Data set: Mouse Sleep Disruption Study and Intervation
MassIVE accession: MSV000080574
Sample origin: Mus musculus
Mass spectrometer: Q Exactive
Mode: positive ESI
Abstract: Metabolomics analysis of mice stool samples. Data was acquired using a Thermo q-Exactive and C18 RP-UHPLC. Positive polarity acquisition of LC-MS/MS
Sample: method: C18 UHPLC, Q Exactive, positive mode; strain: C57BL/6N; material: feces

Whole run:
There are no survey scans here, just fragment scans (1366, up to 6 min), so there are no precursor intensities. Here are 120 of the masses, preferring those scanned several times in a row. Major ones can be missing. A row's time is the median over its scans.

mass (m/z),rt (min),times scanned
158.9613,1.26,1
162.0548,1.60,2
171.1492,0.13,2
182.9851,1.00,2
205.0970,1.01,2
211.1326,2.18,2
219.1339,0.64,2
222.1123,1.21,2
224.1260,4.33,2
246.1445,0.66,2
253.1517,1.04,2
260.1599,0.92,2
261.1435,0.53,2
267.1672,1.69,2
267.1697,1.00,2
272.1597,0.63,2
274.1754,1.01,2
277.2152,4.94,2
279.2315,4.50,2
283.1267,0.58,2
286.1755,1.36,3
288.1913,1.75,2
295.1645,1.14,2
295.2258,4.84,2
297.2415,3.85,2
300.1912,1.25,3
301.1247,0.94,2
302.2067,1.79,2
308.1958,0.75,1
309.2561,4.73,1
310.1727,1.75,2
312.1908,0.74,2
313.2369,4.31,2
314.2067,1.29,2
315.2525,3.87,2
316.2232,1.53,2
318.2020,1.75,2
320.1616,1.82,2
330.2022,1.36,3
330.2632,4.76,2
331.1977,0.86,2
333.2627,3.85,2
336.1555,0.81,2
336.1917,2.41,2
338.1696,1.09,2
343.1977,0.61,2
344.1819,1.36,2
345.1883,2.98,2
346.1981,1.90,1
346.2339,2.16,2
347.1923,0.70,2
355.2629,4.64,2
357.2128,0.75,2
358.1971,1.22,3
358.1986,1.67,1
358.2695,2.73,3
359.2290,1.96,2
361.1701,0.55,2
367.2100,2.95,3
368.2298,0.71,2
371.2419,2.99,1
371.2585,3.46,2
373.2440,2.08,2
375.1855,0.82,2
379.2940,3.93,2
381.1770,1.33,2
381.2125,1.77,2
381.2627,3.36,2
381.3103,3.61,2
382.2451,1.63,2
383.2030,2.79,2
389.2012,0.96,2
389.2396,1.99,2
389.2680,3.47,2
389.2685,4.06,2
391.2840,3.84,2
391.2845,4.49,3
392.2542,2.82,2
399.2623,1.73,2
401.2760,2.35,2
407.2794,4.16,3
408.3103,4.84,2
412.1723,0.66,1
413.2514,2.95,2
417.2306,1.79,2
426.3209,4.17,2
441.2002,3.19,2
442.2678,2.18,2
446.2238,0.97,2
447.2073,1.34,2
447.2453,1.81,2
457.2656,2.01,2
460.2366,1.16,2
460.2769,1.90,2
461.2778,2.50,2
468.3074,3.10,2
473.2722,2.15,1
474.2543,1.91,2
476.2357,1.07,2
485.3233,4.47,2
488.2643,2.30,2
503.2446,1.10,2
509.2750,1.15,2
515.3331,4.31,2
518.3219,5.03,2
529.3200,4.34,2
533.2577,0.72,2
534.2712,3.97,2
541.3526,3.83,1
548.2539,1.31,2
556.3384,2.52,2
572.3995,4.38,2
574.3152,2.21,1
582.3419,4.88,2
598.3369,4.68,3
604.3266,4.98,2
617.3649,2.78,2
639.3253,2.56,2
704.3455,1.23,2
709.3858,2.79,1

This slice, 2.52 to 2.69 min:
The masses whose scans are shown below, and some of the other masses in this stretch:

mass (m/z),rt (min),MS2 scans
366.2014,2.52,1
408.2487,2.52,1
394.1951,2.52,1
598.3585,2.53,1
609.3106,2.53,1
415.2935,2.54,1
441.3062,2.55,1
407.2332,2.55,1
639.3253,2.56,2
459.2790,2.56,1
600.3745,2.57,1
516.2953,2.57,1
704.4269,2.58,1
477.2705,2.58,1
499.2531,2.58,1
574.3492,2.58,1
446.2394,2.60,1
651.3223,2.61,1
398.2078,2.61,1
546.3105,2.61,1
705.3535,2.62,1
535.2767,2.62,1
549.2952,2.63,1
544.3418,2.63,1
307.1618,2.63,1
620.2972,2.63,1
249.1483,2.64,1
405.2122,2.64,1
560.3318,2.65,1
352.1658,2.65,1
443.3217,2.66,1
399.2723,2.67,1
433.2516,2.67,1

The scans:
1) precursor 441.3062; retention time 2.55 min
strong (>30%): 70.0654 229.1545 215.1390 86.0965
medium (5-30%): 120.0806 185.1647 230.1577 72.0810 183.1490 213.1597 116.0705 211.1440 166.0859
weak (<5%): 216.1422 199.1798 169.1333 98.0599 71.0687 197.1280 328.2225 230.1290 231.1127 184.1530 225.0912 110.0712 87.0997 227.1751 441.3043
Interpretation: Likely formula C22H40N4O5 ([M+H]+, ion C22H41N4O5+). Estimated probability 0.97.
Fragment ions: 441.3043 C22H41N4O5+ (precursor) | 229.1545 C11H21N2O3+ | 215.1390 C10H19N2O3+ | 213.1597 C11H21N2O2+ | 211.1440 C11H19N2O2+ | 199.1798 C11H23N2O+ | 185.1647 C10H21N2O+ | 183.1490 C10H19N2O+ | 169.1333 C9H17N2O+ | 166.0859 C9H12NO2+ | 116.0705 C5H10NO2+ | 98.0599 C5H8NO+ | 86.0965 C5H12N+ | 72.0810 C4H10N+ | 70.0654 C4H8N+

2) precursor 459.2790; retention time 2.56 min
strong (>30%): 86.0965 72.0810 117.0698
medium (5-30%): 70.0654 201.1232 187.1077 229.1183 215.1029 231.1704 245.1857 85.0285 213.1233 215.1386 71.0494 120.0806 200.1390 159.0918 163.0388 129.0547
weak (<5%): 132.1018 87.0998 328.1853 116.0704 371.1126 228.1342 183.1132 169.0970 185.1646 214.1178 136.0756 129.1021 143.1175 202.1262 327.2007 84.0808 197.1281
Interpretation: Ion formula probably C21H39N4O7+. Estimated probability 0.70.
Fragment ions: 328.1853 C15H26N3O5+ | 245.1857 C12H25N2O3+ | 231.1704 C11H23N2O3+ | 229.1183 C10H17N2O4+ | 215.1386 C10H19N2O3+ | 215.1029 C9H15N2O4+ | 213.1233 C10H17N2O3+ | 201.1232 C9H17N2O3+ | 200.1390 C9H18N3O2+ | 187.1077 C8H15N2O3+ | 163.0388 C9H7O3+ | 159.0918 C10H11N2+ | 132.1018 C6H14NO2+ | 129.0547 C6H9O3+ | 117.0698 C9H9+ | 116.0704 C5H10NO2+ | 86.0965 C5H12N+ | 85.0285 C4H5O2+ | 72.0810 C4H10N+ | 71.0494 C4H7O+ | 70.0654 C4H8N+

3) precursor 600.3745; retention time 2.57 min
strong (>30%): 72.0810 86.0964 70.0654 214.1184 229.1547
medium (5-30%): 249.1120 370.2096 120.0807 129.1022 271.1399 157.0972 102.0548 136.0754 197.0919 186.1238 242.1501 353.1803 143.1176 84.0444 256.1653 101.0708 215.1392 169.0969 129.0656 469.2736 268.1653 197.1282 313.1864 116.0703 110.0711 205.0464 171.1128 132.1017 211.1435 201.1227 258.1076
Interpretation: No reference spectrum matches. Formula: undetermined. By mass alone: 157.0972 C7H13N2O2+, 129.0656 C5H9N2O2+, 116.0703 C5H10NO2+, 110.0711 C5H8N3+, 102.0548 C4H8NO2+, 101.0708 C4H9N2O+, 86.0964 C5H12N+, 84.0444 C4H6NO+, 72.0810 C4H10N+, 70.0654 C4H8N+. Possible markers: 86.0964 (leucine or isoleucine immonium), 70.0654 (proline immonium).

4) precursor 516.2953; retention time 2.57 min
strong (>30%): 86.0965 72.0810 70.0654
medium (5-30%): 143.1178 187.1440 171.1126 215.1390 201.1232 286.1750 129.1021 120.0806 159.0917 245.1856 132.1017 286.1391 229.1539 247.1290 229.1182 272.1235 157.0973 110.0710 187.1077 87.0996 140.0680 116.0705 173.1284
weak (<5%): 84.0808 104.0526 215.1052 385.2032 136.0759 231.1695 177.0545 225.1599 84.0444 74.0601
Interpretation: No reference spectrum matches. Formula: undetermined. By mass alone: 159.0917 C10H11N2+, 116.0705 C5H10NO2+, 110.0710 C5H8N3+, 86.0965 C5H12N+, 72.0810 C4H10N+, 70.0654 C4H8N+. Possible markers: 86.0965 (leucine or isoleucine immonium), 70.0654 (proline immonium).

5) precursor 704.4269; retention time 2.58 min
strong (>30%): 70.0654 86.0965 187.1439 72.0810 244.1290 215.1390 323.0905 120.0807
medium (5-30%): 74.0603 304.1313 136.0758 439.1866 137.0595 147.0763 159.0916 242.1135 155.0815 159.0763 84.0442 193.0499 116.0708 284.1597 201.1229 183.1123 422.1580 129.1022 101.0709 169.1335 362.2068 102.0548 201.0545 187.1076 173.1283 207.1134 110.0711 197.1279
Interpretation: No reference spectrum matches. Formula: undetermined. By mass alone: 159.0916 C10H11N2+, 159.0763 C6H11N2O3+, 155.0815 C7H11N2O2+, 147.0763 C5H11N2O3+, 136.0758 C8H10NO+, 116.0708 C5H10NO2+, 110.0711 C5H8N3+, 102.0548 C4H8NO2+, 101.0709 C4H9N2O+, 86.0965 C5H12N+, 84.0442 C4H6NO+, 74.0603 C3H8NO+, 72.0810 C4H10N+, 70.0654 C4H8N+. Possible markers: 159.0916 (tryptophan immonium), 136.0758 (tyrosine immonium), 86.0965 (leucine or isoleucine immonium).

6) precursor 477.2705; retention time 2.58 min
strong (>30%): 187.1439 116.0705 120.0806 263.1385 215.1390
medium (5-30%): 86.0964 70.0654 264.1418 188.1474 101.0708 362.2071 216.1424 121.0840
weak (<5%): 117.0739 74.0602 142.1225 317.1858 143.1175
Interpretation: Likely formula C24H36N4O6 ([M+H]+, ion C24H37N4O6+). Estimated probability 0.99. Likely class: Polypeptides.
Candidates for C24H36N4O6 [M+H]+, with the chance of each: CCC(C)C(NC(=O)C(N)C(C)O)C(=O)NC(Cc1ccccc1)C(=O)N1CCCC1C(=O)O (in silico), p=0.19 | CC(C)CC(NC(=O)C(N)C(C)O)C(=O)NC(Cc1ccccc1)C(=O)N1CCCC1C(=O)O (in silico), p=0.03 | none of these, p=0.78
Fragment ions: 362.2071 C19H28N3O4+ | 263.1385 C14H19N2O3+ | 215.1390 C10H19N2O3+ | 187.1439 C9H19N2O2+ | 116.0705 C5H10NO2+ | 101.0708 C4H9N2O+ | 86.0964 C5H12N+ | 70.0654 C4H8N+

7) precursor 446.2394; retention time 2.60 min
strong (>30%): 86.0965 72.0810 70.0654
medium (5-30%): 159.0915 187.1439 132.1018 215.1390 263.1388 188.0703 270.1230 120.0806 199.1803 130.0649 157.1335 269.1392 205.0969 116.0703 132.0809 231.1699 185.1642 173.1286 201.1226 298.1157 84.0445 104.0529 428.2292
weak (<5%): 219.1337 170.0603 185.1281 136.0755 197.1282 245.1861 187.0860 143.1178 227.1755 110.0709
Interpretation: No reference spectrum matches. Ranked ion formulas (unconfirmed): C22H32N5O5+, score 0.53. If right, neutral C22H31N5O5, [M+H]+. Under C22H32N5O5+: fragments: 428.2292 C22H30N5O4+, 298.1157 C11H16N5O5+, 270.1230 C15H16N3O2+, 263.1388 C14H19N2O3+, 245.1861 C12H25N2O3+, 231.1699 C11H23N2O3+, 227.1755 C12H23N2O2+, 219.1337 C9H19N2O4+, 215.1390 C10H19N2O3+, 205.0969 C11H13N2O2+, 201.1226 C9H17N2O3+, 199.1803 C11H23N2O+, 197.1282 C10H17N2O2+, 188.0703 C11H10NO2+, 187.1439 C9H19N2O2+, 187.0860 C11H11N2O+, 185.1642 C10H21N2O+, 185.1281 C9H17N2O2+, 173.1286 C8H17N2O2+, 170.0603 C11H8NO+, 159.0915 C10H11N2+, 157.1335 C8H17N2O+, 143.1178 C7H15N2O+, 136.0755 C8H10NO+, 132.1018 C6H14NO2+, 132.0809 C9H10N+, 130.0649 C9H8N+, 116.0703 C5H10NO2+, 110.0709 C5H8N3+, 86.0965 C5H12N+, 84.0445 C4H6NO+, 72.0810 C4H10N+, 70.0654 C4H8N+.

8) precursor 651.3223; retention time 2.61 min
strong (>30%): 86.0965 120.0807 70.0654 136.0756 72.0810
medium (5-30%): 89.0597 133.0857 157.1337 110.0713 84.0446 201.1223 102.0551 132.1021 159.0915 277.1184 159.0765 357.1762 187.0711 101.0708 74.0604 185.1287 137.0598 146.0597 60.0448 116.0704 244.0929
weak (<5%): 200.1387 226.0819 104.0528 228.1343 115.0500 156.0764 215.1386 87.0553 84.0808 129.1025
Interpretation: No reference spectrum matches. Formula: undetermined. By mass alone: 159.0915 C10H11N2+, 159.0765 C6H11N2O3+, 157.1337 C8H17N2O+, 132.1021 C6H14NO2+, 116.0704 C5H10NO2+, 102.0551 C4H8NO2+, 101.0708 C4H9N2O+, 89.0597 C4H9O2+, 86.0965 C5H12N+, 84.0446 C4H6NO+, 74.0604 C3H8NO+, 72.0810 C4H10N+, 70.0654 C4H8N+, 60.0448 C2H6NO+. Possible markers: 89.0597 (polyethylene glycol unit), 86.0965 (leucine or isoleucine immonium), 70.0654 (proline immonium).

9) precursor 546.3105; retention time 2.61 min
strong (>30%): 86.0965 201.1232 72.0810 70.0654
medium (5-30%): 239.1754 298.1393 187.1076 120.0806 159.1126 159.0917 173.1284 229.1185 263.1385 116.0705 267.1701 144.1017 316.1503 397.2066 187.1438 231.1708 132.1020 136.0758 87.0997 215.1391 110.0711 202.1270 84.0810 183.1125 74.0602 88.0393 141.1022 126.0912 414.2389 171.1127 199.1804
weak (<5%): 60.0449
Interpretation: Likely formula C24H43N5O9 ([M+H]+, ion C24H44N5O9+). Estimated probability 0.94.
Fragment ions: 414.2389 C23H32N3O4+ | 397.2066 C18H29N4O6+ | 316.1503 C13H22N3O6+ | 298.1393 C13H20N3O5+ | 267.1701 C14H23N2O3+ | 263.1385 C14H19N2O3+ | 239.1754 C13H23N2O2+ | 231.1708 C11H23N2O3+ | 229.1185 C10H17N2O4+ | 215.1391 C10H19N2O3+ | 201.1232 C9H17N2O3+ | 199.1804 C11H23N2O+ | 187.1438 C9H19N2O2+ | 187.1076 C8H15N2O3+ | 183.1125 C9H15N2O2+ | 173.1284 C8H17N2O2+ | 171.1127 C8H15N2O2+ | 159.1126 C7H15N2O2+ | 159.0917 C10H11N2+ | 144.1017 C7H14NO2+ | 141.1022 C7H13N2O+ | 136.0758 C8H10NO+ | 132.1020 C6H14NO2+ | 126.0912 C7H12NO+ | 116.0705 C5H10NO2+ | 110.0711 C5H8N3+ | 88.0393 C3H6NO2+ | 86.0965 C5H12N+ | 84.0810 C5H10N+ | 74.0602 C3H8NO+ | 72.0810 C4H10N+ | 70.0654 C4H8N+ | 60.0449 C2H6NO+

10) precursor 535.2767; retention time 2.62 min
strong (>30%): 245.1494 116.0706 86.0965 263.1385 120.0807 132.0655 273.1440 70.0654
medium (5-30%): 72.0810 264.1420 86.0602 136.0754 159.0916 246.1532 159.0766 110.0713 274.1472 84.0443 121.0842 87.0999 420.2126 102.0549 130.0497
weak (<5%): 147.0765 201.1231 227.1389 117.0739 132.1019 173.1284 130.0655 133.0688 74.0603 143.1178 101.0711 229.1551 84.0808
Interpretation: Likely formula C26H38N4O8 ([M+H]+, ion C26H39N4O8+). Estimated probability 0.94.
Fragment ions: 420.2126 C21H30N3O6+ | 273.1440 C12H21N2O5+ | 263.1385 C14H19N2O3+ | 245.1494 C11H21N2O4+ | 227.1389 C11H19N2O3+ | 201.1231 C9H17N2O3+ | 173.1284 C8H17N2O2+ | 159.0916 C10H11N2+ | 159.0766 C6H11N2O3+ | 147.0765 C5H11N2O3+ | 136.0754 C8H10NO+ | 132.1019 C6H14NO2+ | 132.0655 C5H10NO3+ | 130.0497 C5H8NO3+ | 116.0706 C5H10NO2+ | 110.0713 C5H8N3+ | 102.0549 C4H8NO2+ | 86.0965 C5H12N+ | 86.0602 C4H8NO+ | 84.0443 C4H6NO+ | 72.0810 C4H10N+ | 70.0654 C4H8N+

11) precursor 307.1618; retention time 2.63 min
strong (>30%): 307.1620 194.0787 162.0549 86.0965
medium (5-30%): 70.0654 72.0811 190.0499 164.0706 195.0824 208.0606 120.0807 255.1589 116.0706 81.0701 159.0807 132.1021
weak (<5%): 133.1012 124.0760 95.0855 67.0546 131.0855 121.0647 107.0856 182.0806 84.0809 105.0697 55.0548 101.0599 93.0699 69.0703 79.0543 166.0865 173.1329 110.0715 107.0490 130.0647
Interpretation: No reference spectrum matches. Formula: undetermined. By mass alone: 133.1012 C10H13+, 132.1021 C6H14NO2+, 124.0760 C7H10NO+, 116.0706 C5H10NO2+, 107.0856 C8H11+, 95.0855 C7H11+, 86.0965 C5H12N+, 81.0701 C6H9+, 72.0811 C4H10N+, 70.0654 C4H8N+, 67.0546 C5H7+. Possible markers: 86.0965 (leucine or isoleucine immonium), 70.0654 (proline immonium).

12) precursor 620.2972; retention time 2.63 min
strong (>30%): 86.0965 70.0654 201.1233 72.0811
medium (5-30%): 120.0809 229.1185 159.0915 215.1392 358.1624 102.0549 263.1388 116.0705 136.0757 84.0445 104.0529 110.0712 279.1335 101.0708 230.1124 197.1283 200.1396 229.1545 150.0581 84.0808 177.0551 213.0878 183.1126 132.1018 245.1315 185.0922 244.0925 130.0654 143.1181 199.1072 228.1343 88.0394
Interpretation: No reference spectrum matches. Formula: undetermined. By mass alone: 159.0915 C10H11N2+, 143.1181 C7H15N2O+, 136.0757 C8H10NO+, 130.0654 C9H8N+, 116.0705 C5H10NO2+, 102.0549 C4H8NO2+, 101.0708 C4H9N2O+, 88.0394 C3H6NO2+, 86.0965 C5H12N+, 84.0808 C5H10N+, 84.0445 C4H6NO+, 72.0811 C4H10N+, 70.0654 C4H8N+. Possible markers: 159.0915 (tryptophan immonium), 86.0965 (leucine or isoleucine immonium), 70.0654 (proline immonium).

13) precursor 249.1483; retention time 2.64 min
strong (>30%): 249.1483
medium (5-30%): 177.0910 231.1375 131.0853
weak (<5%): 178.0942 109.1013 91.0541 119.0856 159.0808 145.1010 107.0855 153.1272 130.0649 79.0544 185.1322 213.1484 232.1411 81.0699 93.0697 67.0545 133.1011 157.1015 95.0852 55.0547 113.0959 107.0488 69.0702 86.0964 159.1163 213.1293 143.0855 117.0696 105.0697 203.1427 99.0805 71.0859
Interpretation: Composition C15H21O3+; not identified further. Estimated probability 1.00.
Fragment ions: 249.1483 C15H21O3+ (precursor) | 231.1375 C15H19O2+ | 185.1322 C14H17+ | 177.0910 C11H13O2+ | 159.1163 C12H15+ | 159.0808 C11H11O+ | 157.1015 C12H13+ | 153.1272 C10H17O+ | 145.1010 C11H13+ | 133.1011 C10H13+ | 131.0853 C10H11+ | 119.0856 C9H11+ | 113.0959 C7H13O+ | 109.1013 C8H13+ | 107.0855 C8H11+ | 107.0488 C7H7O+ | 95.0852 C7H11+ | 93.0697 C7H9+ | 91.0541 C7H7+ | 81.0699 C6H9+ | 79.0544 C6H7+ | 69.0702 C5H9+ | 67.0545 C5H7+ | 55.0547 C4H7+

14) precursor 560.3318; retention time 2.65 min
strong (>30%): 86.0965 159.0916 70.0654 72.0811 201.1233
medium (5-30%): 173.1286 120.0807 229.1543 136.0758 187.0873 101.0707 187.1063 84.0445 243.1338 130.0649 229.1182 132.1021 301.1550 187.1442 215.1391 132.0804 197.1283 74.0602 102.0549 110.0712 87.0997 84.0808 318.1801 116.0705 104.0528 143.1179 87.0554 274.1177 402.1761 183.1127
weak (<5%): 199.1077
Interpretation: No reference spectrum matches. Ranked ion formulas (unconfirmed): C30H46N3O7+, score 0.24. By mass alone: 159.0916 C10H11N2+, 143.1179 C7H15N2O+, 136.0758 C8H10NO+, 132.1021 C6H14NO2+, 132.0804 C9H10N+, 130.0649 C9H8N+, 116.0705 C5H10NO2+, 102.0549 C4H8NO2+, 101.0707 C4H9N2O+, 87.0554 C3H7N2O+, 86.0965 C5H12N+, 84.0808 C5H10N+, 84.0445 C4H6NO+, 74.0602 C3H8NO+, 72.0811 C4H10N+, 70.0654 C4H8N+. Possible markers: 159.0916 (tryptophan immonium), 86.0965 (leucine or isoleucine immonium), 70.0654 (proline immonium).

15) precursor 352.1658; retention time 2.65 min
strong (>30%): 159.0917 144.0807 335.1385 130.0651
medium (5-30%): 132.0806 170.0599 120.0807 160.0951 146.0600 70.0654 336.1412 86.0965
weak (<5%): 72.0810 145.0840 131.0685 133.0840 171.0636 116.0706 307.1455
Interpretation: [M+H]+, C20H21N3O3, NC(Cc1c[nH]c2ccccc12)C(=O)NC(Cc1ccccc1)C(=O)O, Trp-Phe [level 2]. Class: Organic acids and derivatives / Carboxylic acids and derivatives.
Fragment ions: 335.1385 C20H19N2O3+ | 307.1455 C19H19N2O2+ | 170.0599 C11H8NO+ | 159.0917 C10H11N2+ tryptophan immonium | 146.0600 C9H8NO+ | 144.0807 C10H10N+ | 132.0806 C9H10N+ | 130.0651 C9H8N+ indolylmethyl (quinolinium)

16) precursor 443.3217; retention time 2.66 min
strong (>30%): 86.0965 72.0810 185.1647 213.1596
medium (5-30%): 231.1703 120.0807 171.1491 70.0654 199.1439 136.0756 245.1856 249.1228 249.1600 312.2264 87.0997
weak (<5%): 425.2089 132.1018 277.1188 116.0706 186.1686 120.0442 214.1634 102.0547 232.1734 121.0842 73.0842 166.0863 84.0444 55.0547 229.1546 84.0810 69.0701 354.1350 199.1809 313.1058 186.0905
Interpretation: Likely formula C22H42N4O5 ([M+H]+, ion C22H43N4O5+). Estimated probability 0.98. Likely class: Polypeptides.
Fragment ions: 312.2264 C16H30N3O3+ | 245.1856 C12H25N2O3+ | 231.1703 C11H23N2O3+ | 213.1596 C11H21N2O2+ | 199.1439 C10H19N2O2+ | 185.1647 C10H21N2O+ | 171.1491 C9H19N2O+ | 136.0756 C8H10NO+ | 132.1018 C6H14NO2+ | 116.0706 C5H10NO2+ | 86.0965 C5H12N+ | 72.0810 C4H10N+ | 70.0654 C4H8N+

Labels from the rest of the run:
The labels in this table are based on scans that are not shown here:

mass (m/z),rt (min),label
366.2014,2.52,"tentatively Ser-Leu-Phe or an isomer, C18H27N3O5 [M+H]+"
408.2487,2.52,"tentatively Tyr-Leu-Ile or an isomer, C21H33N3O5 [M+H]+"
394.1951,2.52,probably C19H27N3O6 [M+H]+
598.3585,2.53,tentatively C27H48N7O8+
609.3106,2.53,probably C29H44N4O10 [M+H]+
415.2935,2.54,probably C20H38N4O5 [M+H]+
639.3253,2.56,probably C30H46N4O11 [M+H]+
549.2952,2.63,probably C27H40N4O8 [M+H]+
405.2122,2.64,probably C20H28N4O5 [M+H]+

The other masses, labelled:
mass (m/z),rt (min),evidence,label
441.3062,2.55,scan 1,probably C22H40N4O5 [M+H]+
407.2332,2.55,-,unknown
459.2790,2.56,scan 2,tentatively C21H39N4O7+
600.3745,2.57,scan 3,unknown
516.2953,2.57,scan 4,unknown
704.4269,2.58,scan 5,unknown
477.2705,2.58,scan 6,probably C24H36N4O6 [M+H]+
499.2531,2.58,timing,probably [M+Na]+ of the molecule that gives 477.2705 (C24H36N4O6)
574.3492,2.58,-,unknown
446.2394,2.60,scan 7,unknown
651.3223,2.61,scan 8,unknown
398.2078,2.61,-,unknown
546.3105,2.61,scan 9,probably C24H43N5O9 [M+H]+
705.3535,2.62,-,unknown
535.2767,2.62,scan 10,probably C26H38N4O8 [M+H]+
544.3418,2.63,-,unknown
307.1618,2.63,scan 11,unknown
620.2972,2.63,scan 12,unknown
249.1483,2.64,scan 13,C15H21O3+
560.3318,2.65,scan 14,unknown
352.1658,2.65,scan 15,"putatively Trp-Phe, C20H21N3O3 [M+H]+"
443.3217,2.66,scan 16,probably C22H42N4O5 [M+H]+
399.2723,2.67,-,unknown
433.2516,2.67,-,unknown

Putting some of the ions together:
- At 2.58 min, 2 masses probably come from one molecule, C24H36N4O6: 477.2705 [M+H]+ and 499.2531 [M+Na]+.